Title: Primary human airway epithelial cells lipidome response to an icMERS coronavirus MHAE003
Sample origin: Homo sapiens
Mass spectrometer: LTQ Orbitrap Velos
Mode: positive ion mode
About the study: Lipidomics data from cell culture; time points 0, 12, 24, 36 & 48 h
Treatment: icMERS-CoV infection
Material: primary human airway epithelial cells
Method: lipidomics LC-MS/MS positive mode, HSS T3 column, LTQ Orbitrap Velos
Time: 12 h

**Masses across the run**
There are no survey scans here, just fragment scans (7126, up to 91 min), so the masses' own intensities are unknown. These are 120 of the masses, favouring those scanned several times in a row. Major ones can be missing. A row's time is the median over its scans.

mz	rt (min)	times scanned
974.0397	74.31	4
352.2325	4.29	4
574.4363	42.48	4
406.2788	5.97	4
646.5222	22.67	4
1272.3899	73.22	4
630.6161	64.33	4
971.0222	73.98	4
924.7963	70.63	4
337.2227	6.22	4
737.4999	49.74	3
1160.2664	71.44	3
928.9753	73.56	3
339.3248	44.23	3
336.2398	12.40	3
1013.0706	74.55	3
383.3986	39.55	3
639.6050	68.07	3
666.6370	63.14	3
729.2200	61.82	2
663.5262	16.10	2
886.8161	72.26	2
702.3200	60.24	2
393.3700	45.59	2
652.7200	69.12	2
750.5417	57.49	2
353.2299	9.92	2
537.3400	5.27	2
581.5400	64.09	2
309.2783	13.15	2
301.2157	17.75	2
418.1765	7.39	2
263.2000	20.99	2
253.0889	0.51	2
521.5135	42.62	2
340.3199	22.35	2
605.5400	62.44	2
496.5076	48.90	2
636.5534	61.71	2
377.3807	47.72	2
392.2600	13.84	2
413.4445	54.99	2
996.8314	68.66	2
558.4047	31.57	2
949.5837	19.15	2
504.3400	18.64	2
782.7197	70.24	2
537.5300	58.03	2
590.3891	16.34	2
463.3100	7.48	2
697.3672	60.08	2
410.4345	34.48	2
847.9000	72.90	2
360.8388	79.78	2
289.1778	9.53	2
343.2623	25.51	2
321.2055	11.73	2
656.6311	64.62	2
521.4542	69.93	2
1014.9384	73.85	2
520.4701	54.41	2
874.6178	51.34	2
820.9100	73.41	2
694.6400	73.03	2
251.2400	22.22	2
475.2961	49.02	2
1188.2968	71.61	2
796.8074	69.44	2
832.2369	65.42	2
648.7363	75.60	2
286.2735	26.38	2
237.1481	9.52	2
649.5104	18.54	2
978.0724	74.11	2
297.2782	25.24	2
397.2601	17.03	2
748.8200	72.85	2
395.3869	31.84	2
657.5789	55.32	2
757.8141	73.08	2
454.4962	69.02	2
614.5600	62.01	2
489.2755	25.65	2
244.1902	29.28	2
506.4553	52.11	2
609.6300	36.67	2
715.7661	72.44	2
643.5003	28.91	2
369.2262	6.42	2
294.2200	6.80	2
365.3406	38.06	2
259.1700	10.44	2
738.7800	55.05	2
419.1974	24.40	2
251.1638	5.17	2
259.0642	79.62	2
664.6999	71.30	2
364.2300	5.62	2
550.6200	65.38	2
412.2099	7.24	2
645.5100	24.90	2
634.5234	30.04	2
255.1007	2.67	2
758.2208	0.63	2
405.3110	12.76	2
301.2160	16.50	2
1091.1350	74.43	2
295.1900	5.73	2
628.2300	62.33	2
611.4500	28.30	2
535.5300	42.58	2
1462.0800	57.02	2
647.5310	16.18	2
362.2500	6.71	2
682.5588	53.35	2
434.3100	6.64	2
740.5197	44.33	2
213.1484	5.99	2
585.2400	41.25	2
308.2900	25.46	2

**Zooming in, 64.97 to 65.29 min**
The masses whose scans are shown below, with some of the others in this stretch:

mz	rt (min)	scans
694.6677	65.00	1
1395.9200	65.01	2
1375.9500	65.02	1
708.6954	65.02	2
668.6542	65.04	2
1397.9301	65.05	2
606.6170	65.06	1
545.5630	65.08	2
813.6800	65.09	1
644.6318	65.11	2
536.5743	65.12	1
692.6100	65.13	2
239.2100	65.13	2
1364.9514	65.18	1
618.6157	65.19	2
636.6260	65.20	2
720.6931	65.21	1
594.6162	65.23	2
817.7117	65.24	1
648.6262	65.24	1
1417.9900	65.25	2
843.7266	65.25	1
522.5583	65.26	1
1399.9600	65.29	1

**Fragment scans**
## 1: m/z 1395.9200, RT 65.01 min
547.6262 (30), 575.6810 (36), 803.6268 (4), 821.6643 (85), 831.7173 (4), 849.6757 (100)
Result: Ion formula probably C75H138NaO17P2+. A better scan would help confirm this. Some main peaks are unassigned, so the spectrum may be mixed.

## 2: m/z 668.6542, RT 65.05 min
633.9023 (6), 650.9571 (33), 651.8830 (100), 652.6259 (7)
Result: Ion formula C42H86NO4+; adduct and structure open. A better scan would help confirm this. Some main peaks are unassigned, so the spectrum may be mixed.

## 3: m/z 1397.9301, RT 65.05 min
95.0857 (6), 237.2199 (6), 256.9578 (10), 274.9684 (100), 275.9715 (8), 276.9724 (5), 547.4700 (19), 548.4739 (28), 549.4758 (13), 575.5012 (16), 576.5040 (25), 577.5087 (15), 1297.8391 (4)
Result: Ion formula probably C75H138NaO17P2+. What was isolated is the M+2 isotope of that ion.

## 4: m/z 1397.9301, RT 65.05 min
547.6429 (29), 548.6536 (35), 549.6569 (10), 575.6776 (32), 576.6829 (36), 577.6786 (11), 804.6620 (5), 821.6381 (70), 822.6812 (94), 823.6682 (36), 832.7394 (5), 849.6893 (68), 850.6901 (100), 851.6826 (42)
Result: Ion formula probably C75H138NaO17P2+. What was isolated is the M+2 isotope of that ion.

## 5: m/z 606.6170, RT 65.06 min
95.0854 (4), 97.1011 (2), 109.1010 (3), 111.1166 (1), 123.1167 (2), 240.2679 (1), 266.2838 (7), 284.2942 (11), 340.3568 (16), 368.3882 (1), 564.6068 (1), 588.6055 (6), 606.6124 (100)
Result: Tentatively the lipid Cer 40:0;O2 (C40H81NO3, [M+H-H2O]+).
Peak formulas, by exact mass: 95.0854 C7H11+; 97.1011 C7H13+; 109.1010 C8H13+; 111.1166 C8H15+; 123.1167 C9H15+; 240.2679 C16H34N+; 266.2838 C18H36N+; 284.2942 C18H38NO+; 340.3568 C22H46NO+; 368.3882 C24H50NO+; 564.6068 C38H78NO+ (C2H2O lost); 588.6055 C40H78NO+ (H2O lost); 606.6124 precursor

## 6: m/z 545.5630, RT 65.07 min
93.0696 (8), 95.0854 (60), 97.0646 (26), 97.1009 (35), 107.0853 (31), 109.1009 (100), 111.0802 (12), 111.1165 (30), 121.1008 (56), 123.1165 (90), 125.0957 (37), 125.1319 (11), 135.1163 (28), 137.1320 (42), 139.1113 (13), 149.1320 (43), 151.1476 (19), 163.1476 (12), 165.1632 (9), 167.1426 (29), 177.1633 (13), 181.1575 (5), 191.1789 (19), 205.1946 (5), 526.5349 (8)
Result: Ion formula probably C38H73O+. This ion alone may not settle the call.
Peak formulas, by exact mass: 93.0696 C7H9+; 95.0854 C7H11+; 97.0646 C6H9O+; 97.1009 C7H13+; 107.0853 C8H11+; 109.1009 C8H13+; 111.0802 C7H11O+; 111.1165 C8H15+; 121.1008 C9H13+; 123.1165 C9H15+; 125.0957 C8H13O+; 125.1319 C9H17+; 135.1163 C10H15+; 137.1320 C10H17+; 139.1113 C9H15O+; 149.1320 C11H17+; 151.1476 C11H19+; 163.1476 C12H19+; 165.1632 C12H21+; 167.1426 C11H19O+; 177.1633 C13H21+; 181.1575 C12H21O+; 191.1789 C14H23+; 205.1946 C15H25+

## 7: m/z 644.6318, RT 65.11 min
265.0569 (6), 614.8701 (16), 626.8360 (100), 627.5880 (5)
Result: Ion formula C43H82NO2+; adduct and structure open. A better scan would help confirm this. Some main peaks are unassigned, so the spectrum may be mixed.

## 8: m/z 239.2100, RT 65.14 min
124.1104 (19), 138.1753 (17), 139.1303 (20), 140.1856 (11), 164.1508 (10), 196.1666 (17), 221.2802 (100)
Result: Ion formula C14H27N2O+; adduct and structure open. A better scan would help confirm this. Some main peaks are unassigned, so the spectrum may be mixed.

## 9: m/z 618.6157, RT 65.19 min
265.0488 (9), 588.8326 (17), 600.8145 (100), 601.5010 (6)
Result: Ion formula C41H80NO2+; adduct and structure open. A better scan would help confirm this. Some main peaks are unassigned, so the spectrum may be mixed.

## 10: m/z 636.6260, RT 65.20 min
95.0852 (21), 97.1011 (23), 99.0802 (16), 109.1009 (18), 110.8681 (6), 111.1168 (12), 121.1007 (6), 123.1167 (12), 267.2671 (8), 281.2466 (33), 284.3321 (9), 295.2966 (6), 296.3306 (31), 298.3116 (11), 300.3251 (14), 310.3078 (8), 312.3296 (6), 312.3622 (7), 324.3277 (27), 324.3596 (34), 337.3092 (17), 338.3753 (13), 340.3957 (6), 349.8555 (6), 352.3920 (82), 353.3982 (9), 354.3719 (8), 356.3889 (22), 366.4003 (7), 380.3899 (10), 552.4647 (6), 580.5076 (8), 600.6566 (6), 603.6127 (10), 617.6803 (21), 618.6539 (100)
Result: Ion formula probably C41H82NO3+.
Peak formulas, by exact mass: 95.0852 C7H11+; 97.1011 C7H13+; 99.0802 C6H11O+; 109.1009 C8H13+; 111.1168 C8H15+; 121.1007 C9H13+; 123.1167 C9H15+; 267.2671 C18H35O+; 281.2466 C18H33O2+; 284.3321 C19H42N+; 296.3306 C20H42N+; 298.3116 C19H40NO+; 300.3251 C19H42NO+; 310.3078 C20H40NO+; 312.3622 C21H46N+; 324.3277 C21H42NO+; 324.3596 C22H46N+; 337.3092 C22H41O2+; 338.3753 C23H48N+; 352.3920 C24H50N+; 354.3719 C23H48NO+; 356.3889 C23H50NO+; 380.3899 C25H50NO+

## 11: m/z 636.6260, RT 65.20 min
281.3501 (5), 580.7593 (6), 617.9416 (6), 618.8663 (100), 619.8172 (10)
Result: Ion formula probably C41H82NO3+.

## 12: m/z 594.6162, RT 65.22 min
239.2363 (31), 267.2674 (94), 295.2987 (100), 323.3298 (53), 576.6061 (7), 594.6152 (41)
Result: Ion formula C39H80NO2+; adduct and structure open. A better scan would help confirm this.
Peak formulas, by exact mass: 239.2363 C16H31O+; 267.2674 C18H35O+; 295.2987 C20H39O+; 323.3298 C22H43O+; 576.6061 C39H78NO+ (H2O lost); 594.6152 precursor

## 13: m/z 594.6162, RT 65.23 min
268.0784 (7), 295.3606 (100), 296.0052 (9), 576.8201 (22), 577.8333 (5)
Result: Ion formula C39H80NO2+; adduct and structure open. A better scan would help confirm this. Some main peaks are unassigned, so the spectrum may be mixed.

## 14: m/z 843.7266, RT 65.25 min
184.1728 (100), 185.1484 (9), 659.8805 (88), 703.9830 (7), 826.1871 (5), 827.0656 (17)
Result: Ion formula probably C49H100N2O6P+. A better scan would help confirm this. Some main peaks are unassigned, so the spectrum may be mixed.

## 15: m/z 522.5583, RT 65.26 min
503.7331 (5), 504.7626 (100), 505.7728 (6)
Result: Ion formula C35H72NO+; adduct and structure open. A better scan would help confirm this.

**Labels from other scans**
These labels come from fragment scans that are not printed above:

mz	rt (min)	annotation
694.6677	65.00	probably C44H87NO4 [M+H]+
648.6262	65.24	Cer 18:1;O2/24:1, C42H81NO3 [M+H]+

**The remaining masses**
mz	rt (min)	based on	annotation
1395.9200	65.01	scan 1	tentatively C75H138NaO17P2+ (the spectrum may be mixed)
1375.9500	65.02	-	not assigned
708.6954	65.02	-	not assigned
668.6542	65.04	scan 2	probably C42H86NO4+ (the spectrum may be mixed)
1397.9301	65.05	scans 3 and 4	perhaps an isotope peak of C75H138NaO17P2+
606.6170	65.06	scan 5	tentatively Cer 40:0;O2, C40H81NO3 [M+H-H2O]+
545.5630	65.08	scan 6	tentatively C38H73O+
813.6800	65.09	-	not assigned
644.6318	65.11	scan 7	probably C43H82NO2+ (the spectrum may be mixed)
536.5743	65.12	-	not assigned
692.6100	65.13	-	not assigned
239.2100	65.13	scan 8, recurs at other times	probably C14H27N2O+ (the spectrum may be mixed) (perhaps background, or a peak's tail)
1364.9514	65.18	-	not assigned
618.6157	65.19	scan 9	probably C41H80NO2+ (the spectrum may be mixed)
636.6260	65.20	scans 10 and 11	tentatively C41H82NO3+
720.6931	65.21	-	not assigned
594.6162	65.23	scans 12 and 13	probably C39H80NO2+
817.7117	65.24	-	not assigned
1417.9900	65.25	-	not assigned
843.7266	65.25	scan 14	tentatively C49H100N2O6P+ (the spectrum may be mixed)
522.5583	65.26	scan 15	probably C35H72NO+
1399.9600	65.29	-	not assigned